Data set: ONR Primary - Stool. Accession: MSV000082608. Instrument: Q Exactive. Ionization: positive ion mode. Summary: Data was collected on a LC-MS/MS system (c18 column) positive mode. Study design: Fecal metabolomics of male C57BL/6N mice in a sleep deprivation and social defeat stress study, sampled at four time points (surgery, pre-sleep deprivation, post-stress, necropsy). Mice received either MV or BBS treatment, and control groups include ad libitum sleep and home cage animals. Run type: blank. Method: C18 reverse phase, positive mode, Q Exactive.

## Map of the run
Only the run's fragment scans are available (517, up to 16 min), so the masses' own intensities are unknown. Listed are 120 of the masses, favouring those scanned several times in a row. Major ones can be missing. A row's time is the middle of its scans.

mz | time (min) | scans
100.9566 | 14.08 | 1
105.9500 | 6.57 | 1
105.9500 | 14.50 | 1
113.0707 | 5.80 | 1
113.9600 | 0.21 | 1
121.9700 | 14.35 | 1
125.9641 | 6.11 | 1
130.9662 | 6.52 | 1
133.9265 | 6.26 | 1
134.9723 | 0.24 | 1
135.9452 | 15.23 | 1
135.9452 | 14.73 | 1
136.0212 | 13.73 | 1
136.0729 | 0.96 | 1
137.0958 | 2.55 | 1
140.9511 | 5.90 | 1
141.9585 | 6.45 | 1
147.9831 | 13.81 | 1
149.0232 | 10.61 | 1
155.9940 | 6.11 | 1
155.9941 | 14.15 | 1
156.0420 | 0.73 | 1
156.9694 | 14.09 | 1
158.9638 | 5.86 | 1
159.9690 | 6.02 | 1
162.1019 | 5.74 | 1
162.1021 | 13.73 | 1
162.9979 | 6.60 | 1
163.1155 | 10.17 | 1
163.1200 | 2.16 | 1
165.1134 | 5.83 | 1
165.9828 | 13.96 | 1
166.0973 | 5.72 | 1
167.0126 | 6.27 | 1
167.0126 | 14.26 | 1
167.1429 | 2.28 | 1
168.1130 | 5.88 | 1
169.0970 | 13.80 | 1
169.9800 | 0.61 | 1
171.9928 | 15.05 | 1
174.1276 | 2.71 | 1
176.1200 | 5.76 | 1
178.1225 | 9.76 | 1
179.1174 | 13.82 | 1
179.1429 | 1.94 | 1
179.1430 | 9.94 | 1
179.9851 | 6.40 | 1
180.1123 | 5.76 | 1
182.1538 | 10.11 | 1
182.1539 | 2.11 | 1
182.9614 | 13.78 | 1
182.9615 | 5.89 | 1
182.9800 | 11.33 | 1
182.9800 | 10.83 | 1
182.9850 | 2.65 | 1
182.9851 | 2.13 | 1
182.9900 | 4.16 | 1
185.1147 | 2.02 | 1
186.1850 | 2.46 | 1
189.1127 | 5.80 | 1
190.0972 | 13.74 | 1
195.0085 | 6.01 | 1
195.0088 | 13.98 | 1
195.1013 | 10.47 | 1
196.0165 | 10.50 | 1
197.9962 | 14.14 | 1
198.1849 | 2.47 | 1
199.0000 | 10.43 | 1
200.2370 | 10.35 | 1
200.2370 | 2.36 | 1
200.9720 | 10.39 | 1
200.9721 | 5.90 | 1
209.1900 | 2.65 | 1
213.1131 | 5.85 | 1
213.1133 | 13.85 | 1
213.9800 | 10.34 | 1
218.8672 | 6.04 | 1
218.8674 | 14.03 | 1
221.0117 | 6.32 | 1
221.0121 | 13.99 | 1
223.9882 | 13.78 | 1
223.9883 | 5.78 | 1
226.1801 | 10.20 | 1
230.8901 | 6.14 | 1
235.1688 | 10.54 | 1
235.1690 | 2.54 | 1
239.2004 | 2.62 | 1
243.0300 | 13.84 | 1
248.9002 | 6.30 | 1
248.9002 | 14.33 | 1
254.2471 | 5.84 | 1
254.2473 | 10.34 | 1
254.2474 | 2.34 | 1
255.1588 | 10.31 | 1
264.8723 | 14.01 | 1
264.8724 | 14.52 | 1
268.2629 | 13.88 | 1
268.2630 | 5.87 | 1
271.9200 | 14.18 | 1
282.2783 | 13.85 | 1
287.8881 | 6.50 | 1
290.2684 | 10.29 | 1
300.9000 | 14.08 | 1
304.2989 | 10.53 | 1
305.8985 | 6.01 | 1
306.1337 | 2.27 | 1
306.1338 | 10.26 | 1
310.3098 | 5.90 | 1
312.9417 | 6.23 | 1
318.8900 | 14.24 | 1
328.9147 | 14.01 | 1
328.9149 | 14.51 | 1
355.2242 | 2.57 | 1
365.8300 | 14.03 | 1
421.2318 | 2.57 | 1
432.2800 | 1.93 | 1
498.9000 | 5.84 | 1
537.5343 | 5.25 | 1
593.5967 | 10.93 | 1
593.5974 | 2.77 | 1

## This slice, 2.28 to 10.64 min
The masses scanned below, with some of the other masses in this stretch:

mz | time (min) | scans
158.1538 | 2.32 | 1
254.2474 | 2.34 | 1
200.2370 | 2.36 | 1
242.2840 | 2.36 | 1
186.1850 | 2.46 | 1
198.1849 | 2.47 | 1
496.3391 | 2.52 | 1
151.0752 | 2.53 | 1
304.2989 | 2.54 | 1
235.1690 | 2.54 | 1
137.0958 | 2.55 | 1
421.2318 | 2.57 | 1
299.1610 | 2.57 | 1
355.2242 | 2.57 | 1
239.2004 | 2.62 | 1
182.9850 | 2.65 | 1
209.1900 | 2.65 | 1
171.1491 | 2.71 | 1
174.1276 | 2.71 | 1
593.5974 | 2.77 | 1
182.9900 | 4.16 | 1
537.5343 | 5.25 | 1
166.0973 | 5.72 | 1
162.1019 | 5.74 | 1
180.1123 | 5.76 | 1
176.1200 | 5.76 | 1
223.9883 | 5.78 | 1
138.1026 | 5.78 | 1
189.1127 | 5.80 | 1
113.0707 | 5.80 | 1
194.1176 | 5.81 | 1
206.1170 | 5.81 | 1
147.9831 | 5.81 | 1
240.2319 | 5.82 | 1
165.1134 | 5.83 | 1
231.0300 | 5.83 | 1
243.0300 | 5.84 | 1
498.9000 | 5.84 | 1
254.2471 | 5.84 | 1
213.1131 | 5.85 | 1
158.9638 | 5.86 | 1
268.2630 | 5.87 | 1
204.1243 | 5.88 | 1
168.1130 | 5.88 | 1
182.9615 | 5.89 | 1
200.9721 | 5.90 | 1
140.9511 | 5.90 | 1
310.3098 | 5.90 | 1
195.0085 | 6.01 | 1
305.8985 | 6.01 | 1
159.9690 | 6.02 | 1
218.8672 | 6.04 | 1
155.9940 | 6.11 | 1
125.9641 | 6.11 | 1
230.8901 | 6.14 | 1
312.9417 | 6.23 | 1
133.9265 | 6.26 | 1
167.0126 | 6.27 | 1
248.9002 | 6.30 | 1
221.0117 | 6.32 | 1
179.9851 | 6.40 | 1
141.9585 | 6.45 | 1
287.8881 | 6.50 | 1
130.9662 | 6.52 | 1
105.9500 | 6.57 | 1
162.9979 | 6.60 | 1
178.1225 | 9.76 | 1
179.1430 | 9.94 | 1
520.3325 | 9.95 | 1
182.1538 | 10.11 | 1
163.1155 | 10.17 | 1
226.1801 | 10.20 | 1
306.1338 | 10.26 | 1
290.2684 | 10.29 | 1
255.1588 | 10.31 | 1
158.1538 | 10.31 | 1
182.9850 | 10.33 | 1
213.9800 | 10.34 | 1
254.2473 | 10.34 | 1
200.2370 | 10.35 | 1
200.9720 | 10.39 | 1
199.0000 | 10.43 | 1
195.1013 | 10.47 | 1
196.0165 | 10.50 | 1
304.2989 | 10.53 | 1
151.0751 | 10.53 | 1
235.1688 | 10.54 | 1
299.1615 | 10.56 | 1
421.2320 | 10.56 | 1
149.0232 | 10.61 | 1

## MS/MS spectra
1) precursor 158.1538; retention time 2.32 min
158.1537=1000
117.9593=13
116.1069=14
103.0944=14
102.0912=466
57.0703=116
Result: Ion C9H20NO+, likely [M+H]+ of C9H19NO; structure open.
Fragment ions:
57.0703 = C4H9+ (loss of C5H11NO)
102.0912 = C5H12NO+ (loss of C4H8)
158.1537 = precursor

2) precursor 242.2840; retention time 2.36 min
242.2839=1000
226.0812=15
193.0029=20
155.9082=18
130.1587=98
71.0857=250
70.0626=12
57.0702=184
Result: Ion formula C16H36N+; adduct and structure open.
Fragment ions:
57.0702 = C4H9+ (loss of C12H27N)
71.0857 = C5H11+ (loss of C11H25N)
130.1587 = C8H20N+ (loss of C8H16)
242.2839 = precursor

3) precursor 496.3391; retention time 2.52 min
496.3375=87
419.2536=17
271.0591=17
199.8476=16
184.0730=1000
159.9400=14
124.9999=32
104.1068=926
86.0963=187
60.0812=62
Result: LPC 16:0, C24H50NO7P, [M+H]+; lysophosphatidylcholine by its class-specific fragments.
Fragment ions:
60.0812 = C3H10N+
86.0963 = C5H12N+
104.1068 = C5H14NO+
184.0730 = C5H15NO4P+
496.3375 = precursor

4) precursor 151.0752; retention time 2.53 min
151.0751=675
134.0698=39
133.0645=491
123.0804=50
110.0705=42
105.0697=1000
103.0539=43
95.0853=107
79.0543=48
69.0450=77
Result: Ion C9H11O2+, likely [M+H]+ of C9H10O2; structure open.
Fragment ions:
79.0543 = C6H7+ (loss of C3H4O2)
95.0853 = C7H11+ (loss of C2O2)
103.0539 = C8H7+ (loss of CH4O2)
105.0697 = C8H9+ (loss of CH2O2)
123.0804 = C8H11O+ (loss of CO)
133.0645 = C9H9O+ (loss of H2O)
151.0751 = precursor

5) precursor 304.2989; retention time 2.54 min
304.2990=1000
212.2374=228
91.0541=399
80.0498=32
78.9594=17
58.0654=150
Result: [M]+ of C21H38N: Benzododecinium, CCCCCCCCCCCC[N+](C)(C)Cc1ccccc1, or an isomer much like it.
Fragment ions:
58.0654 = C3H8N+
80.0498 = C5H6N+
91.0541 = C7H7+
212.2374 = C14H30N+ (loss of C7H8)
304.2990 = precursor
Structure candidates for C21H38N [M]+, most likely first:
Benzododecinium, CCCCCCCCCCCC[N+](C)(C)Cc1ccccc1, p=48%
not listed, p=52%

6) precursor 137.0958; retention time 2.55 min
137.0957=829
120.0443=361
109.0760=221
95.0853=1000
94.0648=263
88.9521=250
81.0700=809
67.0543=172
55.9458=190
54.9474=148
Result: Ion formula C9H13O+; adduct and structure open.
Fragment ions:
67.0543 = C5H7+ (loss of C4H6O)
81.0700 = C6H9+ (loss of C3H4O)
95.0853 = C7H11+ (loss of C2H2O)
137.0957 = precursor
Structure candidates for C9H12O [M+H]+, most likely first:
2-methylbicyclo[3.2.1]oct-2-en-8-one, CC1=CCC2CCC1C2=O, p=14%
1-ethyl-3-oxatricyclo[3.2.1.02,4]oct-2(4)-ene, CCC12CCC(C1)C1=C2O1, p=7%
4-Isopropylphenol, CC(C)c1ccc(O)cc1, p=7%
not listed, p=72%

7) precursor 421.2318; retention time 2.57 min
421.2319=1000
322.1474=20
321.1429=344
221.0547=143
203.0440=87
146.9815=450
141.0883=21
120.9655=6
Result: Ion C18H39NaO7P+, likely [M+Na]+ of C18H39O7P; structure open. Class: Organic phosphoric acids and derivatives.
Fragment ions:
141.0883 = C6H14NaO2+
146.9815 = C2H5NaO4P+
203.0440 = C6H13NaO4P+
221.0547 = C6H15NaO5P+
321.1429 = C12H27NaO6P+ (loss of C6H12O)
421.2319 = precursor

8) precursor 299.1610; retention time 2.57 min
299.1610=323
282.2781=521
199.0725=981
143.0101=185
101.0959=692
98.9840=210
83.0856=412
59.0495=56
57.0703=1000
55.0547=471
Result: Neutral formula C12H27O6P ([M+H]+); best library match Bis(2-butoxyethyl) hydrogen phosphate, SMILES CCCCOCCOP(=O)(O)OCCOCCCC.
Fragment ions:
55.0547 = C4H7+
57.0703 = C4H9+ (piece *CCCC)
59.0495 = C3H7O+
83.0856 = C6H11+
98.9840 = H4O4P+
101.0959 = C6H13O+ (piece *CCOCCCC)
143.0101 = C2H8O5P+ (loss of C10H20O)
199.0725 = C6H16O5P+ (piece *OP(=O)(O)OCCOCCCC)
299.1610 = precursor

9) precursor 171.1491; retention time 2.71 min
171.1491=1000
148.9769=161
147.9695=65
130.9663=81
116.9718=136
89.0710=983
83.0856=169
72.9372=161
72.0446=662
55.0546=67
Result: Ion C9H19N2O+, likely [M+H]+ of C9H18N2O; structure open.
Fragment ions:
55.0546 = C4H7+ (loss of C5H12N2O)
72.0446 = C3H6NO+ (loss of C6H13N)
83.0856 = C6H11+ (loss of C3H8N2O)
89.0710 = C3H9N2O+ (loss of C6H10)
171.1491 = precursor
Structure candidates for C9H18N2O [M+H]+, most likely first:
3-Cyclohexyl-1,1-dimethylurea, CN(C)C(=O)NC1CCCCC1, p=31%
not listed, p=69%

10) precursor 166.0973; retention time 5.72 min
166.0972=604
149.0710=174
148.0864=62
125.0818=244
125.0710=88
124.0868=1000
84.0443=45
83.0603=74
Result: Ion C8H12N3O+, likely [M+H]+ of C8H11N3O; structure open.
Fragment ions:
83.0603 = C4H7N2+ (loss of C4H5NO)
84.0443 = C4H6NO+ (loss of C4H6N2)
124.0868 = C6H10N3+ (loss of C2H2O)
125.0710 = C6H9N2O+ (loss of C2H3N)
148.0864 = C8H10N3+ (loss of H2O)
149.0710 = C8H9N2O+ (loss of NH3)
166.0972 = precursor
Structure candidates for C8H11N3O [M+H]+, most likely first:
N-(2,5-dimethylpyrimidin-4-yl)acetamide, CC(=O)Nc1nc(C)ncc1C (in silico), p=9%
CC(=O)Nc1cnc(C)nc1C (in silico), p=4%
CC(=O)Nc1nc(C)cnc1C (in silico), p=4%
not listed, p=83%

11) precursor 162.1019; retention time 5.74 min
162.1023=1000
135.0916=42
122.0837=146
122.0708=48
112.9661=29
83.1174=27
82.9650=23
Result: Ion formula C9H12N3+; adduct and structure open.
Fragment ions:
122.0708 = C6H8N3+ (loss of C3H4)
122.0837 = C7H10N2+•
135.0916 = C8H11N2+ (loss of HCN)
162.1023 = precursor

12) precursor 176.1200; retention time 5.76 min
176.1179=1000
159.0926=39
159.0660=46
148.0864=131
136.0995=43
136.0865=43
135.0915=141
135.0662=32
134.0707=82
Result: Ion formula C10H14N3+; adduct and structure open.
Fragment ions:
134.0707 = C7H8N3+ (loss of C3H6)
135.0915 = C8H11N2+ (loss of C2H3N)
136.0865 = C7H10N3+ (loss of C3H4)
136.0995 = C8H12N2+•
148.0864 = C8H10N3+ (loss of C2H4)
176.1179 = precursor

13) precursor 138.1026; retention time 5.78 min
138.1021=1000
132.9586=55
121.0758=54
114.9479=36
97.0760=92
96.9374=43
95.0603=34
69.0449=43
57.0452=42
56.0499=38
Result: Ion formula C7H12N3+; adduct and structure open.
Fragment ions:
56.0499 = C3H6N+ (loss of C4H6N2)
57.0452 = C2H5N2+ (loss of C5H7N)
69.0449 = C3H5N2+ (loss of C4H7N)
95.0603 = C5H7N2+ (loss of C2H5N)
97.0760 = C5H9N2+ (loss of C2H3N)
121.0758 = C7H9N2+ (loss of NH3)
138.1021 = precursor

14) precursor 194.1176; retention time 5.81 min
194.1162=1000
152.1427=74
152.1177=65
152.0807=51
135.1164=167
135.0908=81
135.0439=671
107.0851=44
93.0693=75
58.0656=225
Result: Ion formula C11H16NO2+; adduct and structure open.
Fragment ions:
58.0656 = C3H8N+ (loss of C8H8O2)
93.0693 = C7H9+ (loss of C4H7NO2)
107.0851 = C8H11+ (loss of C3H5NO2)
135.0439 = C8H7O2+ (loss of C3H9N)
135.1164 = C10H15+ (loss of CHNO2)
194.1162 = precursor
Structure candidates for C11H16NO2 [M]+, most likely first:
(4-carboxyphenyl)methyl-trimethylazanium, C[N+](C)(C)Cc1ccc(C(=O)O)cc1, p=21%
not listed, p=79%

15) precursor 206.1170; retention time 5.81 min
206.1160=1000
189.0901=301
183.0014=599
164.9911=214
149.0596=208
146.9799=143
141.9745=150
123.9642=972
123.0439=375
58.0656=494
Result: Ion formula C12H16NO2+; adduct and structure open. A better scan would help confirm this.

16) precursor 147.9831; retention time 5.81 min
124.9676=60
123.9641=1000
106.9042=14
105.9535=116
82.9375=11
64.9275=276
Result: Likely inorganic or metal-containing ion.

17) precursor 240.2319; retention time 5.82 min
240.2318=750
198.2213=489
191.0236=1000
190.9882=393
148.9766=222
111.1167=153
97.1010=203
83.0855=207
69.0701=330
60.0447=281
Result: Ion formula C15H30NO+; adduct and structure open.
Fragment ions:
60.0447 = C2H6NO+ (loss of C13H24)
69.0701 = C5H9+ (loss of C10H21NO)
83.0855 = C6H11+ (loss of C9H19NO)
97.1010 = C7H13+ (loss of C8H17NO)
111.1167 = C8H15+ (loss of C7H15NO)
198.2213 = C13H28N+ (loss of C2H2O)
240.2318 = precursor

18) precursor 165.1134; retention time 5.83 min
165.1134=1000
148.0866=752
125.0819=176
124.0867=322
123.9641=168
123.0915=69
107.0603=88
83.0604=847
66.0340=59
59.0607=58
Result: Ion formula C8H13N4+; adduct and structure open.
Fragment ions:
59.0607 = C2H7N2+ (loss of C6H6N2)
66.0340 = C4H4N+ (loss of C4H9N3)
83.0604 = C4H7N2+ (loss of C4H6N2)
107.0603 = C6H7N2+ (loss of C2H6N2)
123.0915 = C7H11N2+ (loss of CH2N2)
124.0867 = C6H10N3+ (loss of C2H3N)
125.0819 = C5H9N4+ (loss of C3H4)
148.0866 = C8H10N3+ (loss of NH3)
165.1134 = precursor

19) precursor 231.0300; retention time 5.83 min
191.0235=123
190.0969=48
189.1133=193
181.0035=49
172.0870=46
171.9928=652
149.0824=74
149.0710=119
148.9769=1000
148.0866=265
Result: Likely iron adduct ion: FeC6H13N3O3+.

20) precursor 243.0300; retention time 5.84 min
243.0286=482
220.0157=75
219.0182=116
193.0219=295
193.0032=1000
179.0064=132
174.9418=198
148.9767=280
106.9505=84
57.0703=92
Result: Likely iron adduct ion: FeC7H13N3O3+.

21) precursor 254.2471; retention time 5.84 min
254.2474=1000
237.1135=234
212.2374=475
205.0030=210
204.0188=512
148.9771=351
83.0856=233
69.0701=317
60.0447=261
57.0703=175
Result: Best ion formula, uncertain: C16H32NO+.
Fragment ions:
57.0703 = C4H9+ (loss of C12H23NO)
60.0447 = C2H6NO+ (loss of C14H26)
69.0701 = C5H9+ (loss of C11H23NO)
83.0856 = C6H11+ (loss of C10H21NO)
212.2374 = C14H30N+ (loss of C2H2O)
254.2474 = precursor
Structure candidates for C16H31NO [M+H]+, most likely first:
N-[(Z)-tetradec-9-enyl]acetamide, CCCCC=CCCCCCCCCNC(C)=O, p=11%
not listed, p=89%

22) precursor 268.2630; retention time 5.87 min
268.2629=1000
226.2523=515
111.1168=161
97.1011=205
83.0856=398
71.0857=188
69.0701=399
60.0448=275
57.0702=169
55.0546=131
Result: Ion formula C17H34NO+; adduct and structure open.
Fragment ions:
55.0546 = C4H7+
57.0702 = C4H9+
60.0448 = C2H6NO+
69.0701 = C5H9+ (loss of C12H25NO)
71.0857 = C5H11+ (loss of C12H23NO)
83.0856 = C6H11+ (loss of C11H23NO)
97.1011 = C7H13+ (loss of C10H21NO)
111.1168 = C8H15+ (loss of C9H19NO)
226.2523 = C15H32N+ (loss of C2H2O)
268.2629 = precursor

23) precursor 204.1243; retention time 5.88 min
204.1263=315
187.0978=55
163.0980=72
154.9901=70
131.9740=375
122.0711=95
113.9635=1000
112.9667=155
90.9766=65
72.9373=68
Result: Best ion formula, uncertain: C10H14N5+. This spectrum alone may not be enough to confirm it. Some main peaks are unassigned, so the spectrum may be mixed.

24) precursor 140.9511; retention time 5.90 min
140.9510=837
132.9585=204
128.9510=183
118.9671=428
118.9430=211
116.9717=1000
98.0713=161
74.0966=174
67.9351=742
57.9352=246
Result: Likely inorganic or metal-containing ion.

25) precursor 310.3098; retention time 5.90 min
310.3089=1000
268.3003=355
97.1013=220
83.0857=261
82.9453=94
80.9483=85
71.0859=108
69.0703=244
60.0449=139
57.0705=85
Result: Ion formula C20H40NO+; adduct and structure open.
Fragment ions:
57.0705 = C4H9+
60.0449 = C2H6NO+
69.0703 = C5H9+
71.0859 = C5H11+
83.0857 = C6H11+
97.1013 = C7H13+
268.3003 = C18H38N+ (loss of C2H2O)
310.3089 = precursor

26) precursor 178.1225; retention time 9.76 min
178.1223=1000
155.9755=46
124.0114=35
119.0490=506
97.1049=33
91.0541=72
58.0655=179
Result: Ion formula C11H16NO+; adduct and structure open.
Fragment ions:
58.0655 = C3H8N+ (loss of C8H8O)
91.0541 = C7H7+ (loss of C4H9NO)
119.0490 = C8H7O+ (loss of C3H9N)
178.1223 = precursor
Structure candidates for C11H16NO [M]+, most likely first:
(3-formylphenyl)methyl-trimethylazanium, C[N+](C)(C)Cc1cccc(C=O)c1, p=18%
(2-formylphenyl)methyl-trimethylazanium, C[N+](C)(C)Cc1ccccc1C=O, p=18%
trimethyl(phenacyl)azanium, C[N+](C)(C)CC(=O)c1ccccc1, p=16%
(4-formylphenyl)methyl-trimethylazanium, C[N+](C)(C)Cc1ccc(C=O)cc1, p=4%
not listed, p=44%

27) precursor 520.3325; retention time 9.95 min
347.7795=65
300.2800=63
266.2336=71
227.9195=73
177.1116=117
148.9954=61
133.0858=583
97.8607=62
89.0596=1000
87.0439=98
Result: [M+NH4]+ of C22H46O12: undecaethylene glycol, OCCOCCOCCOCCOCCOCCOCCOCCOCCOCCOCCO, or an isomer much like it.
Fragment ions:
87.0439 = C4H7O2+
89.0596 = C4H9O2+
133.0858 = C6H13O3+
177.1116 = C8H17O4+
Structure candidates for C22H46O12 [M+NH4]+, most likely first:
undecaethylene glycol, OCCOCCOCCOCCOCCOCCOCCOCCOCCOCCOCCO, p=47%
not listed, p=53%

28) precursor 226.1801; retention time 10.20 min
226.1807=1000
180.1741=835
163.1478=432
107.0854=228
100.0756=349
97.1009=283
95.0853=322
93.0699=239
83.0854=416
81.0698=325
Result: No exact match. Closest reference: FA 13:1;O2 ([M+H-H2O]+ 227.1642), shifted by -0.9840 (+HN -O). 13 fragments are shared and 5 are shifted. That gives C13H24NO2+. Reads as O replaced by NH (such as acid to amide). The scaffold is a hypothesis.
Fragment ions:
81.0698 = C6H9+ (loss of C7H15NO2)
83.0854 = C6H11+ (loss of C7H13NO2)
93.0699 = C7H9+ (loss of C6H15NO2)
95.0853 = C7H11+ (loss of C6H13NO2)
97.1009 = C7H13+ (loss of C6H11NO2)
100.0756 = C5H10NO+ (loss of C8H14O)
107.0854 = C8H11+ (loss of C5H13NO2)
163.1478 = C12H19+ (loss of CH5NO2)
180.1741 = C12H22N+ (loss of CH2O2)
226.1807 = precursor

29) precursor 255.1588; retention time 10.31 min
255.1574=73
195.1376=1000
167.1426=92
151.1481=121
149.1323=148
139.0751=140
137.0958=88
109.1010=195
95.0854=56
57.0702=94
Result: Ion C14H23O4+, likely [M+H]+ of C14H22O4; structure open.
Fragment ions:
57.0702 = C4H9+ (loss of C10H14O4)
95.0854 = C7H11+ (loss of C7H12O4)
109.1010 = C8H13+ (loss of C6H10O4)
137.0958 = C9H13O+ (loss of C5H10O3)
139.0751 = C8H11O2+ (loss of C6H12O2)
149.1323 = C11H17+ (loss of C3H6O4)
151.1481 = C11H19+ (loss of C3H4O4)
167.1426 = C11H19O+ (loss of C3H4O3)
195.1376 = C12H19O2+ (loss of C2H4O2)
255.1574 = precursor

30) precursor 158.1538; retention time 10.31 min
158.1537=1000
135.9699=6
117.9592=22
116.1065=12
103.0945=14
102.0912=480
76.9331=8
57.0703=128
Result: Ion C9H20NO+, likely [M+H]+ of C9H19NO; structure open.
Fragment ions:
57.0703 = C4H9+ (loss of C5H11NO)
102.0912 = C5H12NO+ (loss of C4H8)
158.1537 = precursor

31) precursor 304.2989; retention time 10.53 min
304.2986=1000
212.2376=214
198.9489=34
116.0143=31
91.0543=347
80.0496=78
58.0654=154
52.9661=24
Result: [M]+ of C21H38N: Benzododecinium, CCCCCCCCCCCC[N+](C)(C)Cc1ccccc1, or an isomer much like it.
Fragment ions:
58.0654 = C3H8N+
80.0496 = C5H6N+
91.0543 = C7H7+
212.2376 = C14H30N+ (loss of C7H8)
304.2986 = precursor
Structure candidates for C21H38N [M]+, most likely first:
Benzododecinium, CCCCCCCCCCCC[N+](C)(C)Cc1ccccc1, p=47%
not listed, p=53%

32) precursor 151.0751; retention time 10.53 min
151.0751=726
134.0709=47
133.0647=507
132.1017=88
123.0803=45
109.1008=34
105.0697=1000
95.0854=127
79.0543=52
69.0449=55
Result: Ion C9H11O2+, likely [M+H]+ of C9H10O2; structure open.
Fragment ions:
79.0543 = C6H7+ (loss of C3H4O2)
95.0854 = C7H11+ (loss of C2O2)
105.0697 = C8H9+ (loss of CH2O2)
123.0803 = C8H11O+ (loss of CO)
133.0647 = C9H9O+ (loss of H2O)
151.0751 = precursor

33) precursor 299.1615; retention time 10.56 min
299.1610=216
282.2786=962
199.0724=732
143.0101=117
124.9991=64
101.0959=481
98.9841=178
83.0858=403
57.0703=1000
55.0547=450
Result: [M+H]+ of C12H27O6P; probably Bis(2-butoxyethyl) hydrogen phosphate, CCCCOCCOP(=O)(O)OCCOCCCC or a near isomer.
Fragment ions:
55.0547 = C4H7+
57.0703 = C4H9+
83.0858 = C6H11+
98.9841 = H4O4P+
101.0959 = C6H13O+ (loss of C6H15O5P)
124.9991 = C2H6O4P+ (loss of C10H22O2)
143.0101 = C2H8O5P+ (loss of C10H20O)
199.0724 = C6H16O5P+ (loss of C6H12O)
299.1610 = precursor
Structure candidates for C12H27O6P [M+H]+, most likely first:
Bis(2-butoxyethyl) hydrogen phosphate, CCCCOCCOP(=O)(O)OCCOCCCC, p=42%
bis[2-(2-methylpropoxy)ethyl] hydrogen phosphate, CC(C)COCCOP(=O)(O)OCCOCC(C)C, p=5%
not listed, p=53%

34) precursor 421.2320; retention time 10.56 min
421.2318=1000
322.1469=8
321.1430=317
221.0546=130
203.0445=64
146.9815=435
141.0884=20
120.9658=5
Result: Ion C18H39NaO7P+, likely [M+Na]+ of C18H39O7P; structure open.
Fragment ions:
141.0884 = C6H14NaO2+
146.9815 = C2H5NaO4P+
203.0445 = C6H13NaO4P+
221.0546 = C6H15NaO5P+
321.1430 = C12H27NaO6P+ (loss of C6H12O)
421.2318 = precursor

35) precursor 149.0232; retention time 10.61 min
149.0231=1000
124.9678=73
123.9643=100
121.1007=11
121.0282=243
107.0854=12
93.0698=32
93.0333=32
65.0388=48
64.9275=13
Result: Ion formula C8H5O3+; adduct and structure open.
Fragment ions:
65.0388 = C5H5+ (loss of C3O3)
93.0333 = C6H5O+ (loss of C2O2)
121.0282 = C7H5O2+ (loss of CO)
149.0231 = precursor

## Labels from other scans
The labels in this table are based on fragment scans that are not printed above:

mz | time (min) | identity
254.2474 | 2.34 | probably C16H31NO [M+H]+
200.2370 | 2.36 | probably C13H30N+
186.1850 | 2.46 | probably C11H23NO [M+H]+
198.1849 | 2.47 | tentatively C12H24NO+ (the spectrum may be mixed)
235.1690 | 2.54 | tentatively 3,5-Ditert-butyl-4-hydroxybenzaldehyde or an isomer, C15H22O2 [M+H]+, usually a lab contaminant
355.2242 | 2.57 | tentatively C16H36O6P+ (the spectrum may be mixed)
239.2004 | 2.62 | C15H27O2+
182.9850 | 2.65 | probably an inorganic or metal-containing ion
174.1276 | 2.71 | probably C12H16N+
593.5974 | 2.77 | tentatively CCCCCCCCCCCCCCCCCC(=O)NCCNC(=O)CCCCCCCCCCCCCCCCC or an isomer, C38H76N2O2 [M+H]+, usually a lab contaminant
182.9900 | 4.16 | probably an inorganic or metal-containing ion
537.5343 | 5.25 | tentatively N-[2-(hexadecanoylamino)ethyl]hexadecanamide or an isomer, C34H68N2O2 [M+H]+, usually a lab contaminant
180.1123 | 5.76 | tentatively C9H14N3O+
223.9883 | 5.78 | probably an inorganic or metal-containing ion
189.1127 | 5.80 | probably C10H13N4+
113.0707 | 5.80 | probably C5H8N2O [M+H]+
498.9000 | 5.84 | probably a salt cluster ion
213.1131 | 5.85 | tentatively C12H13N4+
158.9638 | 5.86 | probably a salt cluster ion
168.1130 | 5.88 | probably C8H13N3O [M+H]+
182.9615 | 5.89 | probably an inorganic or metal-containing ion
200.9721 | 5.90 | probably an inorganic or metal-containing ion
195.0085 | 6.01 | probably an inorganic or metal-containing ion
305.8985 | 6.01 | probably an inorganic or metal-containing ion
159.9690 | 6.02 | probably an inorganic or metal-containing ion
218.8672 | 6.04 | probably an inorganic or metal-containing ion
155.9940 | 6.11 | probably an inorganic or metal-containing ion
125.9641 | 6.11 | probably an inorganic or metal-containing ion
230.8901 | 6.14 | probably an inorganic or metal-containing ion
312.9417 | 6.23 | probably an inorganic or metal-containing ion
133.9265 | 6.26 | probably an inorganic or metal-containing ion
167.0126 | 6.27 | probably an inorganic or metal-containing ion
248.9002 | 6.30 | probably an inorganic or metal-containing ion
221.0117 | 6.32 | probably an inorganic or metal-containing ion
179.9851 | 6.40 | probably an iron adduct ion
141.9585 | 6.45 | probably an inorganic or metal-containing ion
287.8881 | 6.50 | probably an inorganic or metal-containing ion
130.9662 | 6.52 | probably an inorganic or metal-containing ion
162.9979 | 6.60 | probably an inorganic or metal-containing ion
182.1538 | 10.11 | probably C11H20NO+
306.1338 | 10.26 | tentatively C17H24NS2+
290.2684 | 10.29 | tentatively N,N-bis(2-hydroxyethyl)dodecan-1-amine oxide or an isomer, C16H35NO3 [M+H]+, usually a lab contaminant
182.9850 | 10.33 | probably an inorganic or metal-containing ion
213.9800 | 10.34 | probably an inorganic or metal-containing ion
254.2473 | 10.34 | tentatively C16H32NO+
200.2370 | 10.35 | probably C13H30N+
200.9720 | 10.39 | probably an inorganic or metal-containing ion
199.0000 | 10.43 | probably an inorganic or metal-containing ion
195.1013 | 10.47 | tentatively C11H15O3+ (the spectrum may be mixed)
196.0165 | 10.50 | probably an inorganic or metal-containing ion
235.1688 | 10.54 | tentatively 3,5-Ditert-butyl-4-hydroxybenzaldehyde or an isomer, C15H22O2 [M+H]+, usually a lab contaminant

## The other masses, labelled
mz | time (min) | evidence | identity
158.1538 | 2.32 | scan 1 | probably C9H19NO [M+H]+
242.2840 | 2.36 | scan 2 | C16H36N+
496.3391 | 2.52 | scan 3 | LPC 16:0, C24H50NO7P [M+H]+
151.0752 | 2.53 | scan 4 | probably C9H10O2 [M+H]+
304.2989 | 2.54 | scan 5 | Benzododecinium or an isomer, C21H38N [M]+, usually a lab contaminant
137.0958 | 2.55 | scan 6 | C9H13O+
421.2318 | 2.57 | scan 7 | probably C18H39O7P [M+Na]+
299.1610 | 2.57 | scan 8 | putatively Bis(2-butoxyethyl) hydrogen phosphate, C12H27O6P [M+H]+, usually a lab contaminant
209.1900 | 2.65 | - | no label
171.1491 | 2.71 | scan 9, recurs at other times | probably C9H18N2O [M+H]+ (perhaps background, or a peak's tail)
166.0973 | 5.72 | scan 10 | probably C8H11N3O [M+H]+
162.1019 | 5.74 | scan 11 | C9H12N3+
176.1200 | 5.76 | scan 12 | C10H14N3+
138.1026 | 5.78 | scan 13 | C7H12N3+
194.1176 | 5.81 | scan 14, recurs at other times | C11H16NO2+ (perhaps background, or a peak's tail)
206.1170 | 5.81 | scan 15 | probably C12H16NO2+
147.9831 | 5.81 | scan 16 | probably an inorganic or metal-containing ion
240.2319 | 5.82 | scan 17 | C15H30NO+
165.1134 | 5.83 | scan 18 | C8H13N4+
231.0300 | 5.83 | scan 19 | probably an iron adduct ion
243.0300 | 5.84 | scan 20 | probably an iron adduct ion
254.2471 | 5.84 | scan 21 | tentatively C16H32NO+
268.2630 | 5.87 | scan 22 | C17H34NO+
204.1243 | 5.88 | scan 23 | tentatively C10H14N5+ (the spectrum may be mixed)
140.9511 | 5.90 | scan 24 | probably an inorganic or metal-containing ion
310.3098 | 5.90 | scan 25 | C20H40NO+
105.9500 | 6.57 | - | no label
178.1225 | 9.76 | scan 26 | C11H16NO+
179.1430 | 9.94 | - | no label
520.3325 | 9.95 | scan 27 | undecaethylene glycol or an isomer, C22H46O12 [M+NH4]+, usually a lab contaminant
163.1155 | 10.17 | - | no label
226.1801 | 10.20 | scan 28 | C13H24NO2+
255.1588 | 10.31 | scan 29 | probably C14H22O4 [M+H]+
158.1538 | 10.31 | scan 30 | probably C9H19NO [M+H]+
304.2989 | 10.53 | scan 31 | Benzododecinium or an isomer, C21H38N [M]+, usually a lab contaminant
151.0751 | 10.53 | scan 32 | probably C9H10O2 [M+H]+
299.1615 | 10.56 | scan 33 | likely Bis(2-butoxyethyl) hydrogen phosphate or an isomer, C12H27O6P [M+H]+, usually a lab contaminant
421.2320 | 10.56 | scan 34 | probably C18H39O7P [M+Na]+
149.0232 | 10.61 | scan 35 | C8H5O3+